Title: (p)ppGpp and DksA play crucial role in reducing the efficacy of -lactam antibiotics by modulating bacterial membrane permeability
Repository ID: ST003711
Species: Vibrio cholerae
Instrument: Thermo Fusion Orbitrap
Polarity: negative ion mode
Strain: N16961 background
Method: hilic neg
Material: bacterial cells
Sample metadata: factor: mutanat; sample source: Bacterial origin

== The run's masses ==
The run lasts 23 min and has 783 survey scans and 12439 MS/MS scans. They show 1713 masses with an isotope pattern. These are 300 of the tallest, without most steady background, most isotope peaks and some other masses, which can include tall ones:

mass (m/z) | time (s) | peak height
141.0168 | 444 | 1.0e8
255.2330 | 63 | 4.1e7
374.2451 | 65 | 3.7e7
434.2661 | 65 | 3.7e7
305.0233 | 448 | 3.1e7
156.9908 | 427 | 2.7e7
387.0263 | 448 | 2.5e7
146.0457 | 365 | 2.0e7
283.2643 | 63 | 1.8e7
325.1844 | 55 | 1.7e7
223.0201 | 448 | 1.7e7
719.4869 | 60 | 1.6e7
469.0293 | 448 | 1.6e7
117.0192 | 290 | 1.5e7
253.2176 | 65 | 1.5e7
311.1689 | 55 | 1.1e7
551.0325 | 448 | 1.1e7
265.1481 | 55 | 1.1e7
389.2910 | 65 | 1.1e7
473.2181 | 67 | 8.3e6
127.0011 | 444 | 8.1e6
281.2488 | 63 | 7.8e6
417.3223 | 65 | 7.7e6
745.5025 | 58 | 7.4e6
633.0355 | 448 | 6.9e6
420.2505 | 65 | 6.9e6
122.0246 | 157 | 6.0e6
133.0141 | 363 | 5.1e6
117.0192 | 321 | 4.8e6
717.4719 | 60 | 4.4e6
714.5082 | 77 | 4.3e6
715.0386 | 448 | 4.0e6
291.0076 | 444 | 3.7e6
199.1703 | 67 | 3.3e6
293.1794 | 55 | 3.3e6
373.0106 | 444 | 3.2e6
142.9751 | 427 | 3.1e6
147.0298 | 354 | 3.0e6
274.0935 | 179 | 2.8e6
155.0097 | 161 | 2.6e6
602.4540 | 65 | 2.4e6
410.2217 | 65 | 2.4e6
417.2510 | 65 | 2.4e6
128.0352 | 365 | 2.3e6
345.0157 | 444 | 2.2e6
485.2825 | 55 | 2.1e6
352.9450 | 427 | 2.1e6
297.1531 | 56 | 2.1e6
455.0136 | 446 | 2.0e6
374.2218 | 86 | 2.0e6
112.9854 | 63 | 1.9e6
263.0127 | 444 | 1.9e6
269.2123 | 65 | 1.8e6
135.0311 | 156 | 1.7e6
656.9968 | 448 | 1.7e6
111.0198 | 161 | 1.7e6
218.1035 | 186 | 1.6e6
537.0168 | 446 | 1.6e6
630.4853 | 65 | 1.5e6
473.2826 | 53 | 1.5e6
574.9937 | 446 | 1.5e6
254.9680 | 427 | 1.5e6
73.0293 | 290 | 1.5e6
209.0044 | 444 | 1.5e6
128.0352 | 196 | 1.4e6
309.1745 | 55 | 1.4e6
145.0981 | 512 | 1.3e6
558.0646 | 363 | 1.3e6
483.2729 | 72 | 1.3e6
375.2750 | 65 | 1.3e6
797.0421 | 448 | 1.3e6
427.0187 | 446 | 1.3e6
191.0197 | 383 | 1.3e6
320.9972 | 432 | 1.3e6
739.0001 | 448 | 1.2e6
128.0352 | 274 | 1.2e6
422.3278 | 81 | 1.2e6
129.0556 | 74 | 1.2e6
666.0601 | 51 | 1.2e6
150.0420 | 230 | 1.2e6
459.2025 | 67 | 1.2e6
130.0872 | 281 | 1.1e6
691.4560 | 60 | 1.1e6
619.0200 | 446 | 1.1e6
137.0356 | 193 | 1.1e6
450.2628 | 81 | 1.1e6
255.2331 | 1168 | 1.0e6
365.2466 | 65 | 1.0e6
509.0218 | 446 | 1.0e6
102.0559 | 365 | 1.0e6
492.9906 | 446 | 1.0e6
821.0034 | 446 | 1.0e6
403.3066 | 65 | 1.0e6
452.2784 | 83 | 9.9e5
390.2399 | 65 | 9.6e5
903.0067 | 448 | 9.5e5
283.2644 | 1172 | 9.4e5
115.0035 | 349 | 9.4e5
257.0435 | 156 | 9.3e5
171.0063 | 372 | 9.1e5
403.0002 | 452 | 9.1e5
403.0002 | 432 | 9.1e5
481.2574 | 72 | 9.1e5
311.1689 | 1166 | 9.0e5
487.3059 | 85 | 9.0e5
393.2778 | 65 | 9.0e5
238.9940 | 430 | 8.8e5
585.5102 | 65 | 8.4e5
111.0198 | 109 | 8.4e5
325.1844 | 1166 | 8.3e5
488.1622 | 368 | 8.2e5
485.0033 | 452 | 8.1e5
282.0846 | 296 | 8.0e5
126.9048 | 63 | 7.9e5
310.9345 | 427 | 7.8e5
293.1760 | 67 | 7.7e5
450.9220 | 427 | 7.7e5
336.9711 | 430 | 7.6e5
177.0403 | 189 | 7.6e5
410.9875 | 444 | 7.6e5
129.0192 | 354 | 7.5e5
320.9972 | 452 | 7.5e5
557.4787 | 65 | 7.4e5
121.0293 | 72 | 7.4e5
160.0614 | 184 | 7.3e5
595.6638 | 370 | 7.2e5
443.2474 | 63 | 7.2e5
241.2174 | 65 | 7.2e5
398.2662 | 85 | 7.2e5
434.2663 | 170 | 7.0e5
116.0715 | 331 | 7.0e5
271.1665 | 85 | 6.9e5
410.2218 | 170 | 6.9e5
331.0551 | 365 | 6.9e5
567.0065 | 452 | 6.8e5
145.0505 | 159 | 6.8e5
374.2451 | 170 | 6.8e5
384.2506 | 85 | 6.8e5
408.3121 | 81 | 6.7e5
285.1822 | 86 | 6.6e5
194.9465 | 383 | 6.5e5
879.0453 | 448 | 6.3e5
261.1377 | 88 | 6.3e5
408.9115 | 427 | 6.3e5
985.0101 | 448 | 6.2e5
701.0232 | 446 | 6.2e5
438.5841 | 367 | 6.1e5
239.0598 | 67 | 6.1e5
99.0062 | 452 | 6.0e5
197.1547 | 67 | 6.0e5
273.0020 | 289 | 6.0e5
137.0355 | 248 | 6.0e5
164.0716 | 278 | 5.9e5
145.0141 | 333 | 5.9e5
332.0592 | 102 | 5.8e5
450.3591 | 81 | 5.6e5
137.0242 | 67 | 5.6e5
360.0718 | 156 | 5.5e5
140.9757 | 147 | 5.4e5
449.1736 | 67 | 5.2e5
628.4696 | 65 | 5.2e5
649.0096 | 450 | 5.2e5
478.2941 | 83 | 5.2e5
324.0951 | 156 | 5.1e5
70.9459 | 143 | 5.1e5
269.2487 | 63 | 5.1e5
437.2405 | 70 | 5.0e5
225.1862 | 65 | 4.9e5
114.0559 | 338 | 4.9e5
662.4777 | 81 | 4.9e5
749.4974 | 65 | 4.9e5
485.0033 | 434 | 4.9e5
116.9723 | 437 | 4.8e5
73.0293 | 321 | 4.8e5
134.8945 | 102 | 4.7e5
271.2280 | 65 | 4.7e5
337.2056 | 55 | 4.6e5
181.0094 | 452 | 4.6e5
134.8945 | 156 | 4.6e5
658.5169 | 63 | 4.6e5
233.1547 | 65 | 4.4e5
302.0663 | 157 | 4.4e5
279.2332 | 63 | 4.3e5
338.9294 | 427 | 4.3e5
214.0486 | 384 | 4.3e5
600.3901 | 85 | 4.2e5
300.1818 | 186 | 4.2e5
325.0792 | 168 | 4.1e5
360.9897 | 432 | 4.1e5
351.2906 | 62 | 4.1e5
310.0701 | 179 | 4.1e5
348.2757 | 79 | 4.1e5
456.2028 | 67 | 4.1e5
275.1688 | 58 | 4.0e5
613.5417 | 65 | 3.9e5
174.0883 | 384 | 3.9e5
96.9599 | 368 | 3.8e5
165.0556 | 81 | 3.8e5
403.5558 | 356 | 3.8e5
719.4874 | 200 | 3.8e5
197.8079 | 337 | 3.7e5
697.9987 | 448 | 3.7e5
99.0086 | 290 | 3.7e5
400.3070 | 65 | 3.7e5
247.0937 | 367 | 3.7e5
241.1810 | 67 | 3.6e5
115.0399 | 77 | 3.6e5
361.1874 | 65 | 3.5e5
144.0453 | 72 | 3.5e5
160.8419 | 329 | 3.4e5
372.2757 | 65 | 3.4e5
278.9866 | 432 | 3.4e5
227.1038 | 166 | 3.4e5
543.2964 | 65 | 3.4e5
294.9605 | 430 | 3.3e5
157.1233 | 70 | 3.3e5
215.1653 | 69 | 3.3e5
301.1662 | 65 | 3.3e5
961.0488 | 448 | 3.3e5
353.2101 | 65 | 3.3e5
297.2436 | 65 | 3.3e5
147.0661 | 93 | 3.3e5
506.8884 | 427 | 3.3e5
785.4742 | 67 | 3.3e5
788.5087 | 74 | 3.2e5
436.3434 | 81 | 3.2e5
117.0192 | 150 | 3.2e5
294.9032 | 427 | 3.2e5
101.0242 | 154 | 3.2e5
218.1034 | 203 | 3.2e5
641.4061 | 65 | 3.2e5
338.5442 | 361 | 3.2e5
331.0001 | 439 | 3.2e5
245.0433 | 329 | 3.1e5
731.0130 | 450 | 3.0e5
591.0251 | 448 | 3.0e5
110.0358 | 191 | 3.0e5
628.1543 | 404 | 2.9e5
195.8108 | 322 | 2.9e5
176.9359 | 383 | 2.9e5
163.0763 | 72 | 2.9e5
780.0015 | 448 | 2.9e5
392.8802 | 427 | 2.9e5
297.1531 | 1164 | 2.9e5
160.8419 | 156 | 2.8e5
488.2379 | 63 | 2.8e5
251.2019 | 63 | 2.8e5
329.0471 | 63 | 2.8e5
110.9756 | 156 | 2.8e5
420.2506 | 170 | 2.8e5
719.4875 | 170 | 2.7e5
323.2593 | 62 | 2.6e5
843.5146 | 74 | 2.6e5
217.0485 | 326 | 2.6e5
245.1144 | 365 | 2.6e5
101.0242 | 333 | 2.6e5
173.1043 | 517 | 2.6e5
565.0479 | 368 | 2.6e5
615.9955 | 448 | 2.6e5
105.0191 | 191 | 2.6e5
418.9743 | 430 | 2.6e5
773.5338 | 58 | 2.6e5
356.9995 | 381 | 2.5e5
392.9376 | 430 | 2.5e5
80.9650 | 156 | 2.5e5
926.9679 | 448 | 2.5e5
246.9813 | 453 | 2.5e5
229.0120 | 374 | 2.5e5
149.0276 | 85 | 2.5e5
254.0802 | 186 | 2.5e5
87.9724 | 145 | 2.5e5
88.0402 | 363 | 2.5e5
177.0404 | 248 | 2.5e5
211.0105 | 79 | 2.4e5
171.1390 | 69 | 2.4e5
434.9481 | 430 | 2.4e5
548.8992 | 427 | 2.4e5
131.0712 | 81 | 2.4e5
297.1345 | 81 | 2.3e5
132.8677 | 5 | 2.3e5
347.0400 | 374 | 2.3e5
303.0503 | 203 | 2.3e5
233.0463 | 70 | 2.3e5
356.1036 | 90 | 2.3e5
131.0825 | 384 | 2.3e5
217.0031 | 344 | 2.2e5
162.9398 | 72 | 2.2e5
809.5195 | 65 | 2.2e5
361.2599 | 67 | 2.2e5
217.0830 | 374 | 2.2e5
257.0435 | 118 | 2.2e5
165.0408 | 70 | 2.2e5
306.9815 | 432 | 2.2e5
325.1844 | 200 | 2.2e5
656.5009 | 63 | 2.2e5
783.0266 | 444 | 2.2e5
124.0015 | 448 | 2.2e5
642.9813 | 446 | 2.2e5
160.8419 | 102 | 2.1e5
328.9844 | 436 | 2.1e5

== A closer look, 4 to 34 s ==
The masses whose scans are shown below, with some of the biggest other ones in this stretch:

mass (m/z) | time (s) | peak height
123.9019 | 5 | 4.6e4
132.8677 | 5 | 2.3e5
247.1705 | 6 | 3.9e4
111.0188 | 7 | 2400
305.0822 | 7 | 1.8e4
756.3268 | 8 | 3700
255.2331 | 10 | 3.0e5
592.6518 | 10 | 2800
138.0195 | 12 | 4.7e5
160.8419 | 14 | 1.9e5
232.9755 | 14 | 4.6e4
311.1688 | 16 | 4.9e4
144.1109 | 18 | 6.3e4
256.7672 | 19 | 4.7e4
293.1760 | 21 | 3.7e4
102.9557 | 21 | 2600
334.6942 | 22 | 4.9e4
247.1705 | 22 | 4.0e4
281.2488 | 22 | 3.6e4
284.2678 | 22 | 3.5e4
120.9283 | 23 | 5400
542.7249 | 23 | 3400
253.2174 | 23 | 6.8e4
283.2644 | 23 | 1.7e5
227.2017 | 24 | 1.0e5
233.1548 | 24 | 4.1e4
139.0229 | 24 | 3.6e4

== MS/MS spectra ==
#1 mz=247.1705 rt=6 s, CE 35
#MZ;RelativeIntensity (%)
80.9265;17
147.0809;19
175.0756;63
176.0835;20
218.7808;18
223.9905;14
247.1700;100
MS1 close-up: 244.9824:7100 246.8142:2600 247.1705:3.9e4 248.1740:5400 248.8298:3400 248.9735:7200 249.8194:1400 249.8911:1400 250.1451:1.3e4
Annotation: Ion formula C16H23O2-; adduct and structure open.
Assigned peaks: 247.1700 = C16H23O2- (precursor); 176.0835 = C11H12O2-•; 175.0756 = C11H11O2-; 147.0809 = C10H11O-
Candidates for C16H24O2 [M-H]-, with the chance of each: Cc1cc(C(C)(C)CC(C)(C)C)cc(C=O)c1O: 0.16; 2,5-bis(2-methylbutan-2-yl)cyclohexa-2,5-diene-1,4-dione, CCC(C)(C)C1=CC(=O)C(C(C)(C)CC)=CC1=O: 0.04; other: 0.80

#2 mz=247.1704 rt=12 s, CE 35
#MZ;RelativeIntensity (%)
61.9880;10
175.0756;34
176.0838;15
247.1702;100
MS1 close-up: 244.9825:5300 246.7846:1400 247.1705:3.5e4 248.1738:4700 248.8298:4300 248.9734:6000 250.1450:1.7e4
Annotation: Ion formula C16H23O2-; adduct and structure open.
Assigned peaks: 247.1702 = C16H23O2- (precursor); 176.0838 = C11H12O2-•; 175.0756 = C11H11O2-

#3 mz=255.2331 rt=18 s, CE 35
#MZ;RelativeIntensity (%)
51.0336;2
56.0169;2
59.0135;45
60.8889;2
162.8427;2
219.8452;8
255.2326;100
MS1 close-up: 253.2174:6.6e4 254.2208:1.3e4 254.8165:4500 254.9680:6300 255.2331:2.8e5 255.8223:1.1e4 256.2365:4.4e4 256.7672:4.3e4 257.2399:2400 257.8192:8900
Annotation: Ion formula C16H31O2-; adduct and structure open.
Assigned peaks: 255.2326 = C16H31O2- (precursor); 59.0135 = C2H3O2-
Candidates for C16H32O2 [M-H]-, with the chance of each: tetradecan-2-yl acetate, CCCCCCCCCCCCC(C)OC(C)=O: 0.07; Tetradecyl acetate, CCCCCCCCCCCCCCOC(C)=O: 0.04; tetradecan-7-yl acetate, CCCCCCCC(CCCCCC)OC(C)=O: 0.03; other: 0.86

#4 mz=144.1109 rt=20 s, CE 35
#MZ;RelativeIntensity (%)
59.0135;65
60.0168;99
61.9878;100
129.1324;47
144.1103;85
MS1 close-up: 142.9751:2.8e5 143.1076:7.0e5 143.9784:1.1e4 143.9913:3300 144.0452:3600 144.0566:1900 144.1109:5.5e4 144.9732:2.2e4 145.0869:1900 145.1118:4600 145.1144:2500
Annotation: Ion formula C8H15O2-; adduct and structure open. The selected precursor is its M+1 isotope peak.

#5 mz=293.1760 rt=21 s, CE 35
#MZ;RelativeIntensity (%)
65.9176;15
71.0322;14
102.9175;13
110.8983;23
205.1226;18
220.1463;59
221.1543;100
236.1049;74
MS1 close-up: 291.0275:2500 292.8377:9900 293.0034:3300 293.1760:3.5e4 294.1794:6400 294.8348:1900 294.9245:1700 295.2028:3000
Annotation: Ion formula C17H25O4-; adduct and structure open.
Assigned peaks: 236.1049 = C13H16O4-•; 221.1543 = C14H21O2-; 220.1463 = C14H20O2-•; 205.1226 = C13H17O2-

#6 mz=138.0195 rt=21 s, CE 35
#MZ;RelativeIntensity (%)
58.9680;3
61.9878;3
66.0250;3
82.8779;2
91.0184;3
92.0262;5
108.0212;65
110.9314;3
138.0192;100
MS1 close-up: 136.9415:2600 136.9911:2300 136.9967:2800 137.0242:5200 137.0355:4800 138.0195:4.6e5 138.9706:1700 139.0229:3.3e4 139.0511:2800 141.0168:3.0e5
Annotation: Ion formula C6H4NO3-; adduct and structure open.

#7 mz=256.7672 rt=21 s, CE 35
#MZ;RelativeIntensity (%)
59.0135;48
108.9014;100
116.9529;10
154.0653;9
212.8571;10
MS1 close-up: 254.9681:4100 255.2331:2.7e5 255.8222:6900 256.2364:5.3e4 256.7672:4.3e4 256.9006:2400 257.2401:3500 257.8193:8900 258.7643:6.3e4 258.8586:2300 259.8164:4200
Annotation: Reads as inorganic or metal-containing ion. This scan alone may not settle the call. The spectrum may be mixed.

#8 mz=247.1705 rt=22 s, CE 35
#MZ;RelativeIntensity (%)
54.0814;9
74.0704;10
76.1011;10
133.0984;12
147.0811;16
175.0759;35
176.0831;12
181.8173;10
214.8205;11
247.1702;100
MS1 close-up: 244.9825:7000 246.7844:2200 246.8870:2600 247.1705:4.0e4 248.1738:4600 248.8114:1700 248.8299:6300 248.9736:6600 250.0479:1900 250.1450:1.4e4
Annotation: Best ion formula, uncertain: C16H23O2-.

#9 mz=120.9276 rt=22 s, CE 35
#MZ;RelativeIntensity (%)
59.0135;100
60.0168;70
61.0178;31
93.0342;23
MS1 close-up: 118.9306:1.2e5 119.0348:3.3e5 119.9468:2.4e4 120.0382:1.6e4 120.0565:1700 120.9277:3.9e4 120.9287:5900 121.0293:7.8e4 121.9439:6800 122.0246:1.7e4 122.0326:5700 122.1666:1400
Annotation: No formula scored well. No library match. The spectrum may be mixed.

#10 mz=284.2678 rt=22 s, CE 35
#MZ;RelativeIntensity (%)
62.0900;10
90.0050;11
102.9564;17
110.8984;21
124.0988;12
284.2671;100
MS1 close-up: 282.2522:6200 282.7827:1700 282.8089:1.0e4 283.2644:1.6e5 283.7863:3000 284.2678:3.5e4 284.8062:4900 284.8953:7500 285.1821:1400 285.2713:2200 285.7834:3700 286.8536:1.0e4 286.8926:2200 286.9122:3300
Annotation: Best ion formula, uncertain: C18H35O2-. The selected precursor is its M+1 isotope peak.

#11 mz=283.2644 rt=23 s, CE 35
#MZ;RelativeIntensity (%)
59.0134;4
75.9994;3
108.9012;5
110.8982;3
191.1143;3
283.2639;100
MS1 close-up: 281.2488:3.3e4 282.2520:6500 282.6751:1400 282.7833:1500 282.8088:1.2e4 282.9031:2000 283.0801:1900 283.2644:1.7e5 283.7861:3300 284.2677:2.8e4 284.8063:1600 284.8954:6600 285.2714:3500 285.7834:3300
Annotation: Best ion formula, uncertain: C18H35O2-.

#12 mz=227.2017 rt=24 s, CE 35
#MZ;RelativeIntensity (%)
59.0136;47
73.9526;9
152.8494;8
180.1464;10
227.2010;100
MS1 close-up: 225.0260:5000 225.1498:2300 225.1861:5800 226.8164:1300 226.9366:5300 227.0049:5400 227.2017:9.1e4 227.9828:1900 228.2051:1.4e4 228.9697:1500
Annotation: Likely formula C14H28O2 ([M-H]-, ion C14H27O2-).
Assigned peaks: 227.2010 = C14H27O2- (precursor); 59.0136 = C2H3O2-
Candidates for C14H28O2 [M-H]-, with the chance of each: Dodecyl acetate, CCCCCCCCCCCCOC(C)=O: 0.25; other: 0.75

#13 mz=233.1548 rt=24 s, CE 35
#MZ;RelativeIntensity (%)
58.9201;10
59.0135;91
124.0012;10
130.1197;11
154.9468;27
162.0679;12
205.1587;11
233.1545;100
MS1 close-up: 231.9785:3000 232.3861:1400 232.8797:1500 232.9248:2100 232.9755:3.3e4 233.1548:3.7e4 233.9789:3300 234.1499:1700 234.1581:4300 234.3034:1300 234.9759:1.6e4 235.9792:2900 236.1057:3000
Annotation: Likely formula C15H22O2 ([M-H]-, ion C15H21O2-).
Assigned peaks: 233.1545 = C15H21O2- (precursor); 205.1587 = C14H21O-; 162.0679 = C10H10O2-•; 59.0135 = C2H3O2-
Candidates for C15H22O2 [M-H]-, with the chance of each: Cinnamolide, CC1(C)CCCC2(C)C3COC(=O)C3=CCC12: 0.05; Marasmene, CC1(C)CCCC23COC4OCC(=CCC12)C43: 0.05; Antrocin, C=C1CCC2C(C)(C)CCCC23C(=O)OCC13: 0.04; Prehelminthosporolactone, C=C1C2C(=O)OCC3C2C(C(C)C)CCC13C: 0.03; other: 0.83

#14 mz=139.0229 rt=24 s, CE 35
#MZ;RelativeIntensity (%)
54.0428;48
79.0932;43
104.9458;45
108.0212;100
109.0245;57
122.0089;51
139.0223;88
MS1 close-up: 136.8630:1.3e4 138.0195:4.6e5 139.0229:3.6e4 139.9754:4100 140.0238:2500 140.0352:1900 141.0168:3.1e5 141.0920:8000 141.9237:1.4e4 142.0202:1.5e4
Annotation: Ion formula C6H4NO3-; adduct and structure open. The selected precursor is its M+1 isotope peak.

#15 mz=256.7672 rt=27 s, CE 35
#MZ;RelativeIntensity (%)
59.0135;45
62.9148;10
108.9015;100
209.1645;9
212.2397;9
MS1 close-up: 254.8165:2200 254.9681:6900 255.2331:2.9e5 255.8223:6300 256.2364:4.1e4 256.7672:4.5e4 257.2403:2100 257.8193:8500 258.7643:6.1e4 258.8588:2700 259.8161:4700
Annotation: Reads as inorganic or metal-containing ion. This scan alone may not settle the call.

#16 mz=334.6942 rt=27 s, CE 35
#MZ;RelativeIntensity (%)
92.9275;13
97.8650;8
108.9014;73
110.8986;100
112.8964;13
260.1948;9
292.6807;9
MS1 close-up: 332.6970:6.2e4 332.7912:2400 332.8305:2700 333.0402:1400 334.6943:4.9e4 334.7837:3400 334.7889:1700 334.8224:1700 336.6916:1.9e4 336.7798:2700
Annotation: Reads as inorganic or metal-containing ion.

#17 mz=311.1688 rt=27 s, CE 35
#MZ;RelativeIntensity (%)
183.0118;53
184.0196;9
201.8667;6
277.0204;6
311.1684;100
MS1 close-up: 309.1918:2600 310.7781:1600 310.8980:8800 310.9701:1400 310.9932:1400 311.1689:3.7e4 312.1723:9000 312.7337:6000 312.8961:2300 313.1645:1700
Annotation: Likely formula C17H28O3S ([M-H]-, ion C17H27O3S-). This scan alone may not settle the call.
Assigned peaks: 311.1684 = C17H27O3S- (precursor); 184.0196 = C8H8O3S-•; 183.0118 = C8H7O3S-
Candidates for C17H28O3S [M-H]-, with the chance of each: 4-undecan-3-ylbenzenesulfonic acid, CCCCCCCCC(CC)c1ccc(S(=O)(=O)O)cc1: 0.12; 4-undecan-6-ylbenzenesulfonic acid, CCCCCC(CCCCC)c1ccc(S(=O)(=O)O)cc1: 0.10; C11-LAS, CCCCCCC(CCCC)c1ccc(S(=O)(=O)O)cc1: 0.06; 4-undecan-2-ylbenzenesulfonic acid, CCCCCCCCCC(C)c1ccc(S(=O)(=O)O)cc1: 0.06; other: 0.66

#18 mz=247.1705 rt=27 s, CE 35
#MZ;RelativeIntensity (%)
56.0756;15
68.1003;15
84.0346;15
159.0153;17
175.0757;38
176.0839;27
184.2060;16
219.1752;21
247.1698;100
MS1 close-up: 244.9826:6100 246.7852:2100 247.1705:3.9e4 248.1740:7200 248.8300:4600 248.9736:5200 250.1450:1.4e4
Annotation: Best ion formula, uncertain: C16H23O2-.
Assigned peaks: 247.1698 = C16H23O2- (precursor); 219.1752 = C15H23O-; 176.0839 = C11H12O2-•; 175.0757 = C11H11O2-
Candidates for C16H24O2 [M-H]-, with the chance of each: Cc1cc(C(C)(C)CC(C)(C)C)cc(C=O)c1O: 0.11; 7-(2-methylheptan-2-yl)-2,3-dihydro-1-benzofuran-4-ol, CCCCCC(C)(C)c1ccc(O)c2c1OCC2: 0.03; other: 0.86

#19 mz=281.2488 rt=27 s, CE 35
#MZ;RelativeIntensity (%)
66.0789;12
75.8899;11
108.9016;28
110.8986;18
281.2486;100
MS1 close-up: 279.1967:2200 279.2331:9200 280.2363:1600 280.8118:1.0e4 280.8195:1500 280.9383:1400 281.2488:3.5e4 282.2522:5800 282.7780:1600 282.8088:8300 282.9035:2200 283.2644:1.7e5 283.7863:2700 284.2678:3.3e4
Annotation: Best ion formula, uncertain: C18H33O2-.

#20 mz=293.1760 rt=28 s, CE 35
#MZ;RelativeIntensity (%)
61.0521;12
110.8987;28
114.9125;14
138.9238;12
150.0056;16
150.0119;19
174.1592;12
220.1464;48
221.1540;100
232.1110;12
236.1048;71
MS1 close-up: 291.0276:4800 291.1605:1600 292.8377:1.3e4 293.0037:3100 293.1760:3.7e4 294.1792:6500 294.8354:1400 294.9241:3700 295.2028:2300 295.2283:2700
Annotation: Ion formula C17H25O4-; adduct and structure open. This scan alone may not settle the call.
Assigned peaks: 236.1048 = C13H16O4-•; 221.1540 = C14H21O2-; 220.1464 = C14H20O2-•

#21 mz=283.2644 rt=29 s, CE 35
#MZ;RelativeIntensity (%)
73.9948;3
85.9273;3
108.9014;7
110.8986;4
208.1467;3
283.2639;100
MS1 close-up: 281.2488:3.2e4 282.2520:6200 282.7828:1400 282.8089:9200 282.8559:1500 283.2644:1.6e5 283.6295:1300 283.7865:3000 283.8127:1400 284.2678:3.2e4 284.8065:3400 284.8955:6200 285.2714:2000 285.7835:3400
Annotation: Best ion formula, uncertain: C18H35O2-.

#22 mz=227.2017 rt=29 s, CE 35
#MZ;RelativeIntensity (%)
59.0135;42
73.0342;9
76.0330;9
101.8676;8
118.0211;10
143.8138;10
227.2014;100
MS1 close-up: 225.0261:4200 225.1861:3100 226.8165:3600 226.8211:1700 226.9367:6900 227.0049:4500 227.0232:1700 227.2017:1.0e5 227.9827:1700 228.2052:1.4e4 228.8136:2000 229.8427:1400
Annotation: Ion formula C14H27O2-; adduct and structure open.

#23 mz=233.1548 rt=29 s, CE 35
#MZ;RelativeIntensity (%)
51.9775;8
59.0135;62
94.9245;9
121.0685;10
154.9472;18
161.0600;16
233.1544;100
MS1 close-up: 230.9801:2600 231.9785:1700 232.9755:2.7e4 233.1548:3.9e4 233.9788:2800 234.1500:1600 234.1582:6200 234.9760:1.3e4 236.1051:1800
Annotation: Likely formula C15H22O2 ([M-H]-, ion C15H21O2-).
Assigned peaks: 233.1544 = C15H21O2- (precursor); 161.0600 = C10H9O2-; 59.0135 = C2H3O2-

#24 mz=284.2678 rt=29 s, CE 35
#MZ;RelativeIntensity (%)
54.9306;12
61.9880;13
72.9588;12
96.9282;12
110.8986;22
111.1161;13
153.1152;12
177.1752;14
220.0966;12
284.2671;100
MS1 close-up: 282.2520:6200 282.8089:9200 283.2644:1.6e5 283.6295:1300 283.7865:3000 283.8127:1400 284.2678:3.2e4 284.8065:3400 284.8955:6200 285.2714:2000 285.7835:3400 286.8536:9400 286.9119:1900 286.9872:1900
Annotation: Best ion formula, uncertain: C18H35O2-. The selected precursor is its M+1 isotope peak.

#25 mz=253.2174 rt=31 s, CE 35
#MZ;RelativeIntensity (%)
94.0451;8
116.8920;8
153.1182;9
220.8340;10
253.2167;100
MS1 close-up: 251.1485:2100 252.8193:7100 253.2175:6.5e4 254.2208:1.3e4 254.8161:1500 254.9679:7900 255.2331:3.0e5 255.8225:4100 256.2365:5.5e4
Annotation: Best ion formula, uncertain: C16H29O2-. This scan alone may not settle the call.

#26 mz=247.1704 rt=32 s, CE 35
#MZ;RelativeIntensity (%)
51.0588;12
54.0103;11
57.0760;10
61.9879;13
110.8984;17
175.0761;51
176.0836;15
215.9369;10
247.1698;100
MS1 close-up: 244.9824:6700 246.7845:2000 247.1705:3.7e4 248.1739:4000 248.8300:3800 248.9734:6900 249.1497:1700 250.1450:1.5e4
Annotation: Ion formula C16H23O2-; adduct and structure open.
Assigned peaks: 247.1698 = C16H23O2- (precursor); 176.0836 = C11H12O2-•; 175.0761 = C11H11O2-

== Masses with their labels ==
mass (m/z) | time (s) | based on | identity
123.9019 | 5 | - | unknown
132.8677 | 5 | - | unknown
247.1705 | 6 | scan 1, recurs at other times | C16H23O2- (perhaps background, or a peak's tail)
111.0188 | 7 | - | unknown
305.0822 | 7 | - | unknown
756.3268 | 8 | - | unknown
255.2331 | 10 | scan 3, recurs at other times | C16H31O2- (perhaps background, or a peak's tail)
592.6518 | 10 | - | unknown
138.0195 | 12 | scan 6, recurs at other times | probably C6H4NO3- (perhaps background, or a peak's tail)
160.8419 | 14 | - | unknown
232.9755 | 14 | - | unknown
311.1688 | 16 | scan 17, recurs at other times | probably C17H28O3S [M-H]- (perhaps background, or a peak's tail)
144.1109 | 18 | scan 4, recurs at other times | perhaps an isotope peak of C8H15O2- (perhaps background, or a peak's tail)
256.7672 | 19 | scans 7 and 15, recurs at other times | probably an inorganic or metal-containing ion (perhaps background, or a peak's tail)
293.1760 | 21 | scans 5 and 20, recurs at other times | C17H25O4- (perhaps background, or a peak's tail)
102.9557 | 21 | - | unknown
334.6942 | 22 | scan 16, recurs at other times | probably an inorganic or metal-containing ion (perhaps background, or a peak's tail)
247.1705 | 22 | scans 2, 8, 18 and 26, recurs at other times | C16H23O2- (perhaps background, or a peak's tail)
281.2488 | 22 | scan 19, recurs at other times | tentatively C18H33O2- (perhaps background, or a peak's tail)
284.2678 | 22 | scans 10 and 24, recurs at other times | perhaps an isotope peak of C18H35O2- (perhaps background, or a peak's tail)
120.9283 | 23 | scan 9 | unknown
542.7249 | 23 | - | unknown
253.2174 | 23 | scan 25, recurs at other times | tentatively C16H29O2- (perhaps background, or a peak's tail)
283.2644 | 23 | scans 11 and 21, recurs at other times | tentatively C18H35O2- (perhaps background, or a peak's tail)
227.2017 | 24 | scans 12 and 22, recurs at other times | probably C14H28O2 [M-H]- (perhaps background, or a peak's tail)
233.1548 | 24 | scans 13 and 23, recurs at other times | probably C15H22O2 [M-H]- (perhaps background, or a peak's tail)
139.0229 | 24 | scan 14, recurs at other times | perhaps an isotope peak of C6H4NO3- (perhaps background, or a peak's tail)